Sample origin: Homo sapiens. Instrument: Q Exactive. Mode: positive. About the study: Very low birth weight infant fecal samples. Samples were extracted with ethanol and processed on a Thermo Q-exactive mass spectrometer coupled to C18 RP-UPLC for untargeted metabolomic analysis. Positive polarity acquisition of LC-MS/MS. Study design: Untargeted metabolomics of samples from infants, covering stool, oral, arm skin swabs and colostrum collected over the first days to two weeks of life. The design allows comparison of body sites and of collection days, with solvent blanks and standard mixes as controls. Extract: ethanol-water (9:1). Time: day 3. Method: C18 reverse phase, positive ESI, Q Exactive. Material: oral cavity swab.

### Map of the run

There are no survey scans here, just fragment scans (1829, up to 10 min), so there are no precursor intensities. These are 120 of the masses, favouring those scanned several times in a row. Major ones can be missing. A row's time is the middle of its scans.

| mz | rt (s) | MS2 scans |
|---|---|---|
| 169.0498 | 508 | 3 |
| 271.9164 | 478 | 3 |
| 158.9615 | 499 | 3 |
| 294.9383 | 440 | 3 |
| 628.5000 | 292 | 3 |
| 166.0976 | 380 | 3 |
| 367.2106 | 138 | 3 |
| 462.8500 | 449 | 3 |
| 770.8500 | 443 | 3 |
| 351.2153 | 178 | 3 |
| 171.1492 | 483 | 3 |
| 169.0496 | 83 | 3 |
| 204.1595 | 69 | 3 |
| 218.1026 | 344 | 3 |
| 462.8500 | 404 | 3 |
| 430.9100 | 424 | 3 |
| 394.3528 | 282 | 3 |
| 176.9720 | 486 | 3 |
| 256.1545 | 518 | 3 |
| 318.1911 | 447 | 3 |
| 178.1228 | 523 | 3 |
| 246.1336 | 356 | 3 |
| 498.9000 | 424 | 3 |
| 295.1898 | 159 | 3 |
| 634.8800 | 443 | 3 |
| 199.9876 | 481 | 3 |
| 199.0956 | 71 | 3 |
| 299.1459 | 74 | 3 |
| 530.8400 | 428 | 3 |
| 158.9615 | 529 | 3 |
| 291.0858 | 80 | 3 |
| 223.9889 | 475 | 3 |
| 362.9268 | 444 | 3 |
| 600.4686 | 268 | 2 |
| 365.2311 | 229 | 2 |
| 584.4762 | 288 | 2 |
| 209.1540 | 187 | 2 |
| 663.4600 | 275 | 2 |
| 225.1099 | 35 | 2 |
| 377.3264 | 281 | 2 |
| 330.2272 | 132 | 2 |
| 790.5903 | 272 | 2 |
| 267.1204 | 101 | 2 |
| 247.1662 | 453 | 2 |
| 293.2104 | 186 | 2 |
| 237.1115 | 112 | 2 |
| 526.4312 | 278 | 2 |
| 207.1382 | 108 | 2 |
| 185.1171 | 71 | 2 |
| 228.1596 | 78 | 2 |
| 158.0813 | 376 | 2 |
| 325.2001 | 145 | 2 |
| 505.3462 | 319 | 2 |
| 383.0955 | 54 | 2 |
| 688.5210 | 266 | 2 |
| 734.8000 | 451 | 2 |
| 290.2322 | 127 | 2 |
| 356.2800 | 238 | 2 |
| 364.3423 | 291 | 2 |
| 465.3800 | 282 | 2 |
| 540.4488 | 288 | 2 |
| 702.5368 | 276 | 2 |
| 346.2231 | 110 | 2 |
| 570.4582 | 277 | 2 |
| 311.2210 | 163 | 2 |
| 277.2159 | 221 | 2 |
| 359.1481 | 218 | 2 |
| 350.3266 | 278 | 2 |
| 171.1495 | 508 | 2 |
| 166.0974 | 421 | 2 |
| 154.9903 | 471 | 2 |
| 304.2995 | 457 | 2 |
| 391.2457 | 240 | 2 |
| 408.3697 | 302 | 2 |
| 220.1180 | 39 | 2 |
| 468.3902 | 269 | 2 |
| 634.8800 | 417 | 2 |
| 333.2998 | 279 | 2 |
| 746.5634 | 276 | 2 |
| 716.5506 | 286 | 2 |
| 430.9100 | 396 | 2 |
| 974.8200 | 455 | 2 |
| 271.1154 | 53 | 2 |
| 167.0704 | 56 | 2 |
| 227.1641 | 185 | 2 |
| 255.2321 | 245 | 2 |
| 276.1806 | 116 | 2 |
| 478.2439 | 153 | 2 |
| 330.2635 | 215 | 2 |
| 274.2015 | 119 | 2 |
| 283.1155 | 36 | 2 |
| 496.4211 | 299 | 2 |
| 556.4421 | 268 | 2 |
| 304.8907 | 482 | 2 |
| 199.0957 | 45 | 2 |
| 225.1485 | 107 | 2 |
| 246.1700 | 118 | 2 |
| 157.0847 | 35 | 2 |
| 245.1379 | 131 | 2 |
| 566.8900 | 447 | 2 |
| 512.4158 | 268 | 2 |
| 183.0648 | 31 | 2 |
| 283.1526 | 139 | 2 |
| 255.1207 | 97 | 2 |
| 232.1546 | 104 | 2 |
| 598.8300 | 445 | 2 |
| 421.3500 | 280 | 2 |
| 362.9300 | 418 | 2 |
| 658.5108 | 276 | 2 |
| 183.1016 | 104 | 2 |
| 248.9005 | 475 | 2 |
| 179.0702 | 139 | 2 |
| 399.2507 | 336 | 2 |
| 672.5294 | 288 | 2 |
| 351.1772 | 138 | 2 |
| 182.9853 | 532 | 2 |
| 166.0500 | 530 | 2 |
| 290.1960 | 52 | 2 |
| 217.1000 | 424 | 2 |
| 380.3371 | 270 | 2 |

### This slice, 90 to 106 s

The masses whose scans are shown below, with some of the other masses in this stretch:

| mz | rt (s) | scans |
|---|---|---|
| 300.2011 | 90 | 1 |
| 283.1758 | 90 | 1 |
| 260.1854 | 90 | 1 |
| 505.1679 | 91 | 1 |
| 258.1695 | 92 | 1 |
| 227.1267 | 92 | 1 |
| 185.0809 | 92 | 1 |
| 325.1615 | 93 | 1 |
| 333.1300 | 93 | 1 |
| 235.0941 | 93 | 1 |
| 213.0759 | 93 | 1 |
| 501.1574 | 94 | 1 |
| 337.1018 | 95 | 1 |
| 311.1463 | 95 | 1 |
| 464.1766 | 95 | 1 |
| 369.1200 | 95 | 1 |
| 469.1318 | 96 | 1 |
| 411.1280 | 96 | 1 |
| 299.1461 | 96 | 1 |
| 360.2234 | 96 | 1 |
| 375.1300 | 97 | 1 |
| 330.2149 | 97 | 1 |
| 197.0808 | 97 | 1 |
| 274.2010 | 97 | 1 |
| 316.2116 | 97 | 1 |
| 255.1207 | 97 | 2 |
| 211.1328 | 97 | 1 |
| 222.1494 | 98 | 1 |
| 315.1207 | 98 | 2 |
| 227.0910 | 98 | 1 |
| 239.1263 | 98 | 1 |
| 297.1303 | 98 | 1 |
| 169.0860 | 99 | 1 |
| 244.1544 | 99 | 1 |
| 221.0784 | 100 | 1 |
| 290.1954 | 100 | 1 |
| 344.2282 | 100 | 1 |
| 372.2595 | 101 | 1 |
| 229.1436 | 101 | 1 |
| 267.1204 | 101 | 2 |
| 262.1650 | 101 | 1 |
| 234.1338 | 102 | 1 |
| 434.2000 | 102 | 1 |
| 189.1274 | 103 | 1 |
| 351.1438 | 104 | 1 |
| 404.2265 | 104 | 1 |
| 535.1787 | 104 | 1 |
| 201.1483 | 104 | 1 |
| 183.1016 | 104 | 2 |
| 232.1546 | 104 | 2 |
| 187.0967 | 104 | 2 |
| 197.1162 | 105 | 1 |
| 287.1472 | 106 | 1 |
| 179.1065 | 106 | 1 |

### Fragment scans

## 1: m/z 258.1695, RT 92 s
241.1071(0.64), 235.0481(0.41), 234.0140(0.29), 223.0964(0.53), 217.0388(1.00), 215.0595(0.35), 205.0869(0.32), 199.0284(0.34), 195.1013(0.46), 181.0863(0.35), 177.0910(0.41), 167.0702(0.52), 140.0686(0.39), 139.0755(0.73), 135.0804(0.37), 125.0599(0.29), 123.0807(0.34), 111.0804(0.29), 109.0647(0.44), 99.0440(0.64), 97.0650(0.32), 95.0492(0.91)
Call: Likely formula C13H20O4 ([M+NH4]+, ion C13H24NO4+). Confidence 0.85.
Assigned peaks: m/z 95.0492 C6H7O+ | m/z 97.0650 C6H9O+ | m/z 99.0440 C5H7O2+ | m/z 109.0647 C7H9O+ | m/z 111.0804 C7H11O+ | m/z 123.0807 C8H11O+ | m/z 125.0599 C7H9O2+ | m/z 135.0804 C9H11O+ | m/z 139.0755 C8H11O2+ | m/z 177.0910 C11H13O2+ | m/z 181.0863 C10H13O3+ | m/z 195.1013 C11H15O3+

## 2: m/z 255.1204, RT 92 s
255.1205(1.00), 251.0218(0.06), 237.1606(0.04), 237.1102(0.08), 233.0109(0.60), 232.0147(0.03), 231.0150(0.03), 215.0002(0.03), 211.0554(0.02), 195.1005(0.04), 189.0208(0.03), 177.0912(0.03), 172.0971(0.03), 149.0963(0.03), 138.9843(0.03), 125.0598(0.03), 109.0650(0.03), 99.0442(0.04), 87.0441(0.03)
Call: Best ion formula, uncertain: C11H20NaO5+. This scan alone may not settle the call.

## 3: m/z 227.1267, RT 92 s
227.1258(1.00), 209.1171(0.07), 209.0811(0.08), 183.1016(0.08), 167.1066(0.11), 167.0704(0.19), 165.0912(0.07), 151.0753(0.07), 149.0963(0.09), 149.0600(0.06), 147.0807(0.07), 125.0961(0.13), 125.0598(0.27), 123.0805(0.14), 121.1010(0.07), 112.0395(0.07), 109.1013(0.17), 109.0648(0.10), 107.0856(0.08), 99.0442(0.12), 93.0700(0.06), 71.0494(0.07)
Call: Neutral losses: H2O to 209.1171, C2H4O2 to 167.1066. Fragments with one fitting formula: 149.0963 C10H13O+, 125.0961 C8H13O+, 125.0598 C7H9O2+, 123.0805 C8H11O+, 121.1010 C9H13+, 109.1013 C8H13+, 109.0648 C7H9O+, 107.0856 C8H11+, 99.0442 C5H7O2+, 93.0700 C7H9+, 71.0494 C4H7O+.

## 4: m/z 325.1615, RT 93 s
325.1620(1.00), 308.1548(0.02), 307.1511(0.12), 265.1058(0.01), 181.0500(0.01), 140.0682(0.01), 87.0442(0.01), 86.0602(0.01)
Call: Likely formula C15H26O6 ([M+Na]+, ion C15H26NaO6+). Confidence 0.76.
Assigned peaks: m/z 87.0442 C4H7O2+ | m/z 265.1058 C12H18NaO5+ (C3H8O lost) | m/z 307.1511 C15H24NaO5+ (H2O lost) | m/z 325.1620 C15H26NaO6+ precursor

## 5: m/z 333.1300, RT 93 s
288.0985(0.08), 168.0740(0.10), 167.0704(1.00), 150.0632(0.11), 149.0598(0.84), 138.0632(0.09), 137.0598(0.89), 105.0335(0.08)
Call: Possibly a dimer of the ion at 167.0704. Tentative formulas, best first: C13H21N2O8+ 0.16.

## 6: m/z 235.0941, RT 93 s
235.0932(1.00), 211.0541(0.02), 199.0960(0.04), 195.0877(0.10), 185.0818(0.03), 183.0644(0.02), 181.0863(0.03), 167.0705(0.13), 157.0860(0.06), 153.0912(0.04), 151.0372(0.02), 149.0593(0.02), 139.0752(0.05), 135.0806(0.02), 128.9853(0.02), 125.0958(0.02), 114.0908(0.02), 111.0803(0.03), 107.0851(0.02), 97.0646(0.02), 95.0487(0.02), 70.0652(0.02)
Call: Fragments with one fitting formula: 157.0860 C8H13O3+, 135.0806 C9H11O+, 111.0803 C7H11O+, 107.0851 C8H11+, 70.0652 C4H8N+.

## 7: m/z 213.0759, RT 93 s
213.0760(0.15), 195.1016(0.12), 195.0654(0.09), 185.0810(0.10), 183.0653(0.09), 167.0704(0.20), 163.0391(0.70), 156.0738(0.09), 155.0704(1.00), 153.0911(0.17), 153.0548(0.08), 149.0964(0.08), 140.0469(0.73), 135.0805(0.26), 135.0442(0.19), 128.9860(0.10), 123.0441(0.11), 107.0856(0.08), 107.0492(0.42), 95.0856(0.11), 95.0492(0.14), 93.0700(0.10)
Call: Tentatively Danielone, COc1cc(C(=O)CO)cc(OC)c1O (C10H12O5, [M+H]+). Confidence 0.64.
Assigned peaks: m/z 93.0700 C7H9+ | m/z 95.0492 C6H7O+ | m/z 95.0856 C7H11+ | m/z 107.0492 C7H7O+ | m/z 107.0856 C8H11+ | m/z 123.0441 C7H7O2+ (C3H6O3 lost) | m/z 135.0442 C8H7O2+ (C2H6O3 lost) | m/z 135.0805 C9H11O+ (CH2O4 lost) | m/z 140.0469 C7H8O3+• | m/z 153.0548 C8H9O3+ (C2H4O2 lost) | m/z 155.0704 C8H11O3+ (C2H2O2 lost) | m/z 163.0391 C9H7O3+ | m/z 167.0704 C9H11O3+ (CH2O2 lost) | m/z 183.0653 C9H11O4+ (CH2O lost) | m/z 185.0810 C9H13O4+ (CO lost) | m/z 195.0654 C10H11O4+ (H2O lost) | m/z 213.0760 C10H13O5+ precursor
Structure candidates for C10H12O5 [M+H]+, most likely first: Danielone, COc1cc(C(=O)CO)cc(OC)c1O 0.64 | other 0.36

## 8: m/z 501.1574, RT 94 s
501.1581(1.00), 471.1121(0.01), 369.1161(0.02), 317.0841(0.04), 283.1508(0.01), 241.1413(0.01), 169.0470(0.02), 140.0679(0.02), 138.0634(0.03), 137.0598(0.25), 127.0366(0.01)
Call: [M+Na]+ of C20H30O13; a weak lead is Kelampayoside A, COc1cc(OC2OC(COC3OCC(O)(CO)C3O)C(O)C(O)C2O)cc(OC)c1OC or something close to it. Confidence 0.61.
Assigned peaks: m/z 127.0366 C4H8NaO3+ | m/z 137.0598 C8H9O2+ | m/z 169.0470 C6H10NaO4+ | m/z 241.1413 C11H22NaO4+ | m/z 283.1508 C13H24NaO5+ | m/z 317.0841 C11H18NaO9+ | m/z 369.1161 C15H22NaO9+ | m/z 471.1121 C18H24NaO13+ (C2H6 lost) | m/z 501.1581 C20H30NaO13+ precursor
Structure candidates for C20H30O13 [M+Na]+, most likely first: Kelampayoside A, COc1cc(OC2OC(COC3OCC(O)(CO)C3O)C(O)C(O)C2O)cc(OC)c1OC 0.10 | COc1cc(OC2OC(COC3OCC(O)C(O)C3O)C(O)C(O)C2O)cc(OC)c1OC 0.05 | other 0.85

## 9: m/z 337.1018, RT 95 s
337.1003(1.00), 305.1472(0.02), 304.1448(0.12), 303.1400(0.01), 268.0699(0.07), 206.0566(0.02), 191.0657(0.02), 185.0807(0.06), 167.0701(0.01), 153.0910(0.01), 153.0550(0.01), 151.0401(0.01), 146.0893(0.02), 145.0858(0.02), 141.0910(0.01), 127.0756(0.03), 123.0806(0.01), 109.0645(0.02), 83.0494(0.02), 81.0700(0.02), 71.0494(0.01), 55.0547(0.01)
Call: Fragments with one fitting formula: 153.0550 C8H9O3+, 141.0910 C8H13O2+, 127.0756 C7H11O2+, 123.0806 C8H11O+, 83.0494 C5H7O+, 81.0700 C6H9+, 71.0494 C4H7O+, 55.0547 C4H7+.

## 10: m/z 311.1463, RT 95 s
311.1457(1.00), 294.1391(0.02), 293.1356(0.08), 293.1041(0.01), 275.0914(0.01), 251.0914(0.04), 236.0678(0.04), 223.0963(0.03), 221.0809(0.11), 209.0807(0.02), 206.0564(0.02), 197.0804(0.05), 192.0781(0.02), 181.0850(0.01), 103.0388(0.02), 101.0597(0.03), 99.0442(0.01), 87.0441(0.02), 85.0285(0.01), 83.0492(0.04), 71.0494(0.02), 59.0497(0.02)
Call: Best ion formula, uncertain: C14H24NaO6+. This scan alone may not settle the call. Confidence 0.76.
Assigned peaks: m/z 59.0497 C3H7O+ | m/z 71.0494 C4H7O+ | m/z 83.0492 C5H7O+ | m/z 85.0285 C4H5O2+ | m/z 87.0441 C4H7O2+ | m/z 99.0442 C5H7O2+ | m/z 101.0597 C5H9O2+ | m/z 103.0388 C4H7O3+ | m/z 192.0781 C11H12O3+• | m/z 197.0804 C10H13O4+ | m/z 209.0807 C11H13O4+ | m/z 223.0963 C12H15O4+ | m/z 293.1356 C14H22NaO5+ (H2O lost) | m/z 311.1457 C14H24NaO6+ precursor

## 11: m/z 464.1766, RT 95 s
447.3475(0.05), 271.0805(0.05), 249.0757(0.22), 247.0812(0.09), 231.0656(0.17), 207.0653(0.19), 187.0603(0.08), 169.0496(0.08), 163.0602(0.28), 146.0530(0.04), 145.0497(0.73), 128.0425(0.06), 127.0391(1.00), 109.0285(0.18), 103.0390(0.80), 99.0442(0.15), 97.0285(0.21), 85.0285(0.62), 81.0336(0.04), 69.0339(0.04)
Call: [M+NH4]+ of C19H26O12; a weak lead is COc1cc(OC2OC(COC(=O)CC(C)(O)CC(=O)O)C(O)C(O)C2O)ccc1O or something close to it. Confidence 0.51.
Assigned peaks: m/z 69.0339 C4H5O+ | m/z 81.0336 C5H5O+ | m/z 85.0285 C4H5O2+ | m/z 97.0285 C5H5O2+ | m/z 99.0442 C5H7O2+ | m/z 103.0390 C4H7O3+ | m/z 109.0285 C6H5O2+ | m/z 127.0391 C6H7O3+ | m/z 145.0497 C6H9O4+ | m/z 163.0602 C6H11O5+ | m/z 169.0496 C8H9O4+ | m/z 187.0603 C8H11O5+ | m/z 207.0653 C11H11O4+ | m/z 231.0656 C13H11O4+ | m/z 247.0812 C10H15O7+ | m/z 249.0757 C13H13O5+ | m/z 271.0805 C12H15O7+
Structure candidates for C19H26O12 [M+NH4]+, most likely first: COc1cc(OC2OC(COC(=O)CC(C)(O)CC(=O)O)C(O)C(O)C2O)ccc1O 0.28 | other 0.72

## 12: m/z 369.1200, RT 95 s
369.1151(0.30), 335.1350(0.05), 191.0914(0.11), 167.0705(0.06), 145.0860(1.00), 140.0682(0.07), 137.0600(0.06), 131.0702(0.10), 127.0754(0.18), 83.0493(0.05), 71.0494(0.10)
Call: Tentative formulas, best first: C18H17N4O5+ 0.27; C14H25O9S+ 0.10. Fragments with one fitting formula: 145.0860 C7H13O3+, 131.0702 C6H11O3+, 127.0754 C7H11O2+, 71.0494 C4H7O+.

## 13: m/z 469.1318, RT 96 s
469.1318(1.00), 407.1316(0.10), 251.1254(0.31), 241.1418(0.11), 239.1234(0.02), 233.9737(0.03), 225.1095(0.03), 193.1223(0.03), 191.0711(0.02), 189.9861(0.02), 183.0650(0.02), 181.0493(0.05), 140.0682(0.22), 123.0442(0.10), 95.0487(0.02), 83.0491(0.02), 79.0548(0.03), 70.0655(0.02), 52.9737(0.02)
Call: Elutes with scan 11, and together they fit one molecule, C19H26O12, as [M+NH4]+ there and [M+Na]+ here. [M+Na]+ of C19H26O12; a weak lead is COc1cc(OC2OC(COC(=O)CC(C)(O)CC(=O)O)C(O)C(O)C2O)ccc1O or something close to it. This scan alone may not settle the call. Confidence 0.51.
Assigned peaks: m/z 79.0548 C6H7+ | m/z 83.0491 C5H7O+ | m/z 95.0487 C6H7O+ | m/z 123.0442 C7H7O2+ | m/z 181.0493 C9H9O4+ | m/z 183.0650 C9H11O4+ | m/z 191.0711 C11H11O3+ | m/z 193.1223 C12H17O2+ | m/z 225.1095 C10H18NaO4+ | m/z 241.1418 C11H22NaO4+ | m/z 251.1254 C12H20NaO4+ | m/z 407.1316 C18H24NaO9+ (CH2O3 lost) | m/z 469.1318 C19H26NaO12+ precursor
Structure candidates for C19H26O12 [M+Na]+, most likely first: COc1cc(OC2OC(COC(=O)CC(C)(O)CC(=O)O)C(O)C(O)C2O)ccc1O 0.29 | other 0.71

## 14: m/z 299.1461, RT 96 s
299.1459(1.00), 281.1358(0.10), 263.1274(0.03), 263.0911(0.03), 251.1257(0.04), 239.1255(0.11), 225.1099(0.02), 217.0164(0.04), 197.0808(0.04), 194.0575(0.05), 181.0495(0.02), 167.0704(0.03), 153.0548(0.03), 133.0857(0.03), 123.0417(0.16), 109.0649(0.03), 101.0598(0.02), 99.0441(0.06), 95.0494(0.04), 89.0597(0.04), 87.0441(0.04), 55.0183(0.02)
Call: Likely formula C13H24O6 ([M+Na]+, ion C13H24NaO6+). This scan alone may not settle the call. Confidence 0.84.
Assigned peaks: m/z 55.0183 C3H3O+ | m/z 87.0441 C4H7O2+ | m/z 89.0597 C4H9O2+ | m/z 95.0494 C6H7O+ | m/z 99.0441 C5H7O2+ | m/z 101.0598 C5H9O2+ | m/z 109.0649 C7H9O+ | m/z 123.0417 C5H8NaO2+ | m/z 133.0857 C6H13O3+ | m/z 153.0548 C8H9O3+ | m/z 197.0808 C10H13O4+ | m/z 225.1099 C10H18NaO4+ (C3H6O2 lost) | m/z 239.1255 C11H20NaO4+ (C2H4O2 lost) | m/z 251.1257 C12H20NaO4+ (CH4O2 lost) | m/z 281.1358 C13H22NaO5+ (H2O lost) | m/z 299.1459 C13H24NaO6+ precursor

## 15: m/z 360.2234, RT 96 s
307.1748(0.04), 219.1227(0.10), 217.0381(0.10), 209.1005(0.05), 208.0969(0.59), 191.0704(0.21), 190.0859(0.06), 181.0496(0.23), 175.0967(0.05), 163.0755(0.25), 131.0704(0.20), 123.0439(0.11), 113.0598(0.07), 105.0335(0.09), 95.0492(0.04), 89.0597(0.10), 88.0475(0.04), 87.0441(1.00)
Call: Best ion formula, uncertain: C14H34NO9+. Confidence 0.58.
Assigned peaks: m/z 87.0441 C4H7O2+ | m/z 89.0597 C4H9O2+ | m/z 95.0492 C6H7O+ | m/z 105.0335 C7H5O+ | m/z 113.0598 C6H9O2+ | m/z 123.0439 C7H7O2+ | m/z 131.0704 C6H11O3+ | m/z 163.0755 C10H11O2+ | m/z 175.0967 C8H15O4+ | m/z 181.0496 C9H9O4+ | m/z 190.0859 C11H12NO2+ | m/z 191.0704 C11H11O3+ | m/z 307.1748 C14H27O7+ (2 H2O + NH3 lost)

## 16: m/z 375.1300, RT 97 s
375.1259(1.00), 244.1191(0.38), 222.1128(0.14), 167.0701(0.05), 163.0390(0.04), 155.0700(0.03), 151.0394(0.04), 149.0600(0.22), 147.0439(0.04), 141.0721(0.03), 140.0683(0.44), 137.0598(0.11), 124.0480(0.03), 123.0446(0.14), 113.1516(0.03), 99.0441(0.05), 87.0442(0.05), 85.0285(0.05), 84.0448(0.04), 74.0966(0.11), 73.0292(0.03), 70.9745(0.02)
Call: Fragments with one fitting formula: 123.0446 C7H7O2+, 99.0441 C5H7O2+, 87.0442 C4H7O2+, 85.0285 C4H5O2+, 84.0448 C4H6NO+, 74.0966 C4H12N+, 73.0292 C3H5O2+.

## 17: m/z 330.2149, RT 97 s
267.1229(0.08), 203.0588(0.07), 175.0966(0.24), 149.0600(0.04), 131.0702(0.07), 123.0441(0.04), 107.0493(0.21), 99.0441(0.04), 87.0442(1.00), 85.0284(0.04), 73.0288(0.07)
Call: Fragments with one fitting formula: 107.0493 C7H7O+, 87.0442 C4H7O2+, 73.0288 C3H5O2+.

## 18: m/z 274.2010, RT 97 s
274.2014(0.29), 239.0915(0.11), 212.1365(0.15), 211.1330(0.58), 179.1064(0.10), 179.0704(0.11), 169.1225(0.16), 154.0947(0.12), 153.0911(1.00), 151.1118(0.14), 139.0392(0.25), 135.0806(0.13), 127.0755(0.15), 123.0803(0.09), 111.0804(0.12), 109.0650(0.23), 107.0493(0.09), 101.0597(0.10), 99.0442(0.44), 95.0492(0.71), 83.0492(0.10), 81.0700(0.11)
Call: Best ion formula, uncertain: C14H28NO4+. Confidence 0.69.
Assigned peaks: m/z 81.0700 C6H9+ | m/z 83.0492 C5H7O+ | m/z 95.0492 C6H7O+ | m/z 99.0442 C5H7O2+ | m/z 101.0597 C5H9O2+ | m/z 107.0493 C7H7O+ | m/z 109.0650 C7H9O+ | m/z 111.0804 C7H11O+ | m/z 123.0803 C8H11O+ | m/z 127.0755 C7H11O2+ | m/z 135.0806 C9H11O+ | m/z 139.0392 C7H7O3+ | m/z 169.1225 C10H17O2+ | m/z 179.1064 C11H15O2+ | m/z 211.1330 C12H19O3+ | m/z 274.2014 C14H28NO4+ precursor

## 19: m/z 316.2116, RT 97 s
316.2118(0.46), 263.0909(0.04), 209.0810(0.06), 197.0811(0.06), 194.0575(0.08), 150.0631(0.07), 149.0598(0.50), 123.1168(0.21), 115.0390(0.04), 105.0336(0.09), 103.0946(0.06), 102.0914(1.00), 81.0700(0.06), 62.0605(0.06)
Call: Likely formula C16H29NO5 ([M+H]+, ion C16H30NO5+). This scan alone may not settle the call. Confidence 0.91.
Assigned peaks: m/z 62.0605 C2H8NO+ | m/z 81.0700 C6H9+ | m/z 102.0914 C5H12NO+ | m/z 105.0336 C7H5O+ | m/z 115.0390 C5H7O3+ | m/z 123.1168 C9H15+ | m/z 149.0598 C9H9O2+ | m/z 316.2118 C16H30NO5+ precursor
Structure candidates for C16H29NO5 [M+H]+, most likely first: COC(=O)CCC(=O)OCCN1C(C)(C)CC(O)CC1(C)C 0.40 | C=C(CC(=O)OC)OOCCN1C(C)(C)CC(O)CC1(C)C 0.04 | other 0.56

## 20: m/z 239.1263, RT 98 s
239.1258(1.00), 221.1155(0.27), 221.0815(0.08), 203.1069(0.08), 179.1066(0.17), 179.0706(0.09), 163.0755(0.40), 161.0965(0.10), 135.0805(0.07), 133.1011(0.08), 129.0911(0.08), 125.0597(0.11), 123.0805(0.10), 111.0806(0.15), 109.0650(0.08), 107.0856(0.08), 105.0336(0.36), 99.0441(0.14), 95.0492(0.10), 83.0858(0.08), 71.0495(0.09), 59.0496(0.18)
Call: Best ion formula, uncertain: C11H20NaO4+. This spectrum alone may not be enough to confirm it. Confidence 0.56.
Assigned peaks: m/z 59.0496 C3H7O+ | m/z 71.0495 C4H7O+ | m/z 83.0858 C6H11+ | m/z 95.0492 C6H7O+ | m/z 99.0441 C5H7O2+ | m/z 105.0336 C7H5O+ | m/z 107.0856 C8H11+ | m/z 109.0650 C7H9O+ | m/z 111.0806 C7H11O+ | m/z 123.0805 C8H11O+ | m/z 125.0597 C7H9O2+ | m/z 129.0911 C7H13O2+ | m/z 133.1011 C10H13+ | m/z 135.0805 C9H11O+ | m/z 161.0965 C11H13O+ | m/z 179.1066 C11H15O2+ | m/z 221.1155 C11H18NaO3+ (H2O lost) | m/z 239.1258 C11H20NaO4+ precursor

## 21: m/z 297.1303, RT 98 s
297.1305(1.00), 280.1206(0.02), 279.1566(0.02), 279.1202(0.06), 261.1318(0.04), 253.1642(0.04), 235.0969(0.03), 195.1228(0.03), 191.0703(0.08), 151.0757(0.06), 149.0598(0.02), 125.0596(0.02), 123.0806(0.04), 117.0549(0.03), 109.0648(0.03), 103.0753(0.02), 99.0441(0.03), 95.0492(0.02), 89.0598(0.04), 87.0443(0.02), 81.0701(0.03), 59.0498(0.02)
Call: Best ion formula, uncertain: C13H22NaO6+. Another ion of the same compound would help confirm this. Confidence 0.85.
Assigned peaks: m/z 59.0498 C3H7O+ | m/z 81.0701 C6H9+ | m/z 87.0443 C4H7O2+ | m/z 89.0598 C4H9O2+ | m/z 95.0492 C6H7O+ | m/z 99.0441 C5H7O2+ | m/z 103.0753 C5H11O2+ | m/z 109.0648 C7H9O+ | m/z 117.0549 C5H9O3+ | m/z 123.0806 C8H11O+ | m/z 125.0596 C7H9O2+ | m/z 149.0598 C9H9O2+ | m/z 151.0757 C9H11O2+ | m/z 191.0703 C11H11O3+ | m/z 195.1228 C8H19O5+ | m/z 279.1202 C13H20NaO5+ (H2O lost) | m/z 297.1305 C13H22NaO6+ precursor

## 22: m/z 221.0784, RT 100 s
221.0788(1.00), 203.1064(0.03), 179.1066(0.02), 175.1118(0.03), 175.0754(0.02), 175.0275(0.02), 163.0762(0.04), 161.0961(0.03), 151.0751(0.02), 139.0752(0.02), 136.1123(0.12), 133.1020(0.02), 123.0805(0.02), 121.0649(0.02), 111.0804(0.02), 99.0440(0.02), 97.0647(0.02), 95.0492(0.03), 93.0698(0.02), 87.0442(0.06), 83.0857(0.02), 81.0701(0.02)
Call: Likely formula C10H14O4 ([M+Na]+, ion C10H14NaO4+). This scan alone may not settle the call. Confidence 0.73.
Assigned peaks: m/z 81.0701 C6H9+ | m/z 83.0857 C6H11+ | m/z 87.0442 C4H7O2+ | m/z 93.0698 C7H9+ | m/z 95.0492 C6H7O+ | m/z 97.0647 C6H9O+ | m/z 99.0440 C5H7O2+ | m/z 111.0804 C7H11O+ | m/z 121.0649 C8H9O+ | m/z 123.0805 C8H11O+ (C2H3NaO3 lost) | m/z 139.0752 C8H11O2+ (C2H3NaO2 lost) | m/z 151.0751 C9H11O2+ (CH3NaO2 lost) | m/z 163.0762 C10H11O2+ | m/z 221.0788 C10H14NaO4+ precursor

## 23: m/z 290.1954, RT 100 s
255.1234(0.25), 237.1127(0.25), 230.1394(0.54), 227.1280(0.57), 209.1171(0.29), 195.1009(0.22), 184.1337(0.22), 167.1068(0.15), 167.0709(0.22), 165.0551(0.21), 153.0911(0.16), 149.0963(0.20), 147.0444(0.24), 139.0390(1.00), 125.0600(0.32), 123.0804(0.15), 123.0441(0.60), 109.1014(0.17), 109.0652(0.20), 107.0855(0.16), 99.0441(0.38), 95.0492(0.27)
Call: Best ion formula, uncertain: C14H28NO5+. This scan alone may not settle the call. Confidence 0.68.
Assigned peaks: m/z 95.0492 C6H7O+ | m/z 99.0441 C5H7O2+ | m/z 107.0855 C8H11+ | m/z 109.0652 C7H9O+ | m/z 109.1014 C8H13+ | m/z 123.0441 C7H7O2+ | m/z 123.0804 C8H11O+ | m/z 125.0600 C7H9O2+ | m/z 139.0390 C7H7O3+ | m/z 147.0444 C9H7O2+ | m/z 149.0963 C10H13O+ | m/z 153.0911 C9H13O2+ | m/z 184.1337 C10H18NO2+ | m/z 195.1009 C11H15O3+ | m/z 209.1171 C12H17O3+ | m/z 227.1280 C12H19O4+ | m/z 230.1394 C11H20NO4+ (C3H8O lost)

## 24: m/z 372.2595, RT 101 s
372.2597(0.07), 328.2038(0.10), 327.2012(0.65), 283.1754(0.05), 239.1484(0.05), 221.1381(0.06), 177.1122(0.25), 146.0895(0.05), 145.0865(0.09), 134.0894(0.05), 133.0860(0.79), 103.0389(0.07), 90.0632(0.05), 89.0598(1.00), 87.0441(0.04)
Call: Likely formula C16H34O8 ([M+NH4]+, ion C16H38NO8+). Confidence 0.87. Class: Organooxygen compounds.
Assigned peaks: m/z 87.0441 C4H7O2+ | m/z 89.0598 C4H9O2+ | m/z 103.0389 C4H7O3+ | m/z 133.0860 C6H13O3+ | m/z 145.0865 C7H13O3+ | m/z 177.1122 C8H17O4+ | m/z 239.1484 C10H23O6+ | m/z 283.1754 C12H27O7+ (C4H11NO lost) | m/z 327.2012 C14H31O8+ (C2H7N lost) | m/z 372.2597 C16H38NO8+ precursor

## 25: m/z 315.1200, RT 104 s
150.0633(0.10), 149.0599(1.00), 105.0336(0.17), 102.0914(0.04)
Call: Best ion formula, uncertain: C16H20NaO5+. Another ion of the same compound would help confirm this. Confidence 0.72.
Assigned peaks: m/z 105.0336 C7H5O+ | m/z 149.0599 C9H9O2+

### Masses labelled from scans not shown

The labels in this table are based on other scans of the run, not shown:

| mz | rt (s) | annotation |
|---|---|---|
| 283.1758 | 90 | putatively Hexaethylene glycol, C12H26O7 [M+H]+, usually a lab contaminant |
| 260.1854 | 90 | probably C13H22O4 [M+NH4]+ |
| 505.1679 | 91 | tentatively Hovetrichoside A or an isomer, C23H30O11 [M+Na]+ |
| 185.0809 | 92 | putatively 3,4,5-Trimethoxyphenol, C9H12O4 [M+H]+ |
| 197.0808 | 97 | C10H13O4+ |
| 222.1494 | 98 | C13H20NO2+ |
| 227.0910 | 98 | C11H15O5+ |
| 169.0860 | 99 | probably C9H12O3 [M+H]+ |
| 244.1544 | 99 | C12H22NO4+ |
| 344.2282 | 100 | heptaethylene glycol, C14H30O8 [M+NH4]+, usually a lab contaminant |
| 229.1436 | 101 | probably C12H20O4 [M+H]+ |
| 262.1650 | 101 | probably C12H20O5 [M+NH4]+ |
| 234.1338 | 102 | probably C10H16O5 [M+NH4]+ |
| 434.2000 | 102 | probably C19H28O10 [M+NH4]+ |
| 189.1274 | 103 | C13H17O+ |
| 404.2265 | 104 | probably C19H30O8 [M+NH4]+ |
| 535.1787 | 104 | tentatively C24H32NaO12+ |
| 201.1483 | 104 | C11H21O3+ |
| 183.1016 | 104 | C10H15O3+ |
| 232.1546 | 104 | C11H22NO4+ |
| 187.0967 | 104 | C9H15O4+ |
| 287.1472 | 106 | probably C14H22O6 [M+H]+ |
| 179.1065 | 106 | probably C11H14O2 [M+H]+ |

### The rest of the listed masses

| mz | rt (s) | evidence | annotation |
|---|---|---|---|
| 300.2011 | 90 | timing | probably [M+NH4]+ of the molecule that gives 283.1758 (putatively Hexaethylene glycol), usually a lab contaminant |
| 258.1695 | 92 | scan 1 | probably C13H20O4 [M+NH4]+ |
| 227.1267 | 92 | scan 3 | unknown |
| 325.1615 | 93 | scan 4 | probably C15H26O6 [M+Na]+ |
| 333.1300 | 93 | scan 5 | unknown |
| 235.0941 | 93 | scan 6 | unknown |
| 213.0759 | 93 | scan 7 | tentatively Danielone, C10H12O5 [M+H]+ |
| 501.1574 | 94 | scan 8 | tentatively Kelampayoside A or an isomer, C20H30O13 [M+Na]+ |
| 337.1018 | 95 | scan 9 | unknown |
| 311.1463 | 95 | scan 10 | tentatively C14H24NaO6+ |
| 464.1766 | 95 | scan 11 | tentatively COc1cc(OC2OC(COC(=O)CC(C)(O)CC(=O)O)C(O)C(O)C2O)ccc1O or an isomer, C19H26O12 [M+NH4]+ |
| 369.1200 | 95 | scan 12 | unknown |
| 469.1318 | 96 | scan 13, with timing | probably [M+Na]+ of the molecule that gives 464.1766 (C19H26O12) |
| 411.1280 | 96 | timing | probably [M+H-2H2O]+ of the molecule that gives 464.1766 (C19H26O12) |
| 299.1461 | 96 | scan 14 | probably C13H24O6 [M+Na]+ |
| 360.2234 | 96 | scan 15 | tentatively C14H34NO9+ |
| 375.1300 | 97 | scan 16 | unknown |
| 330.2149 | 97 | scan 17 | unknown |
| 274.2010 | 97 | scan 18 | tentatively C14H28NO4+ |
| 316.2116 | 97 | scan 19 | probably C16H29NO5 [M+H]+ |
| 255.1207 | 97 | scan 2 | tentatively C11H20NaO5+ |
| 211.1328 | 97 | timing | probably [M+H-H2O]+ of the molecule that gives 229.1436 (C12H20O4) |
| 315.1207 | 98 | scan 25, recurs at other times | tentatively C16H20NaO5+ (perhaps background, or a peak's tail) |
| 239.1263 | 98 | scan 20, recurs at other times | tentatively C11H20NaO4+ (perhaps background, or a peak's tail) |
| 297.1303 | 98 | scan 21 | tentatively C13H22NaO6+ |
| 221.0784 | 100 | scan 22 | probably C10H14O4 [M+Na]+ |
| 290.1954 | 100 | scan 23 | tentatively C14H28NO5+ |
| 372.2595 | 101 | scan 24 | probably C16H34O8 [M+NH4]+ |
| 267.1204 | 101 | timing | probably [M+Na]+ of the molecule that gives 262.1650 (C12H20O5) |
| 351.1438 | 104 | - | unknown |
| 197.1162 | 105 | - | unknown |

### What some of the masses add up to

- At 90 s, 2 masses probably come from one molecule, putatively Hexaethylene glycol (C12H26O7), usually a lab contaminant: 283.1758 [M+H]+ and 300.2011 [M+NH4]+.
- At 95 s, 3 masses probably come from one molecule, tentatively COc1cc(OC2OC(COC(=O)CC(C)(O)CC(=O)O)C(O)C(O)C2O)ccc1O or an isomer (C19H26O12): 464.1766 [M+NH4]+, 469.1318 [M+Na]+ and 411.1280 [M+H-2H2O]+.
- At 101 s, 2 masses probably come from one molecule, C12H20O4: 229.1436 [M+H]+ and 211.1328 [M+H-H2O]+.
- At 101 s, 2 masses probably come from one molecule, C12H20O5: 262.1650 [M+NH4]+ and 267.1204 [M+Na]+.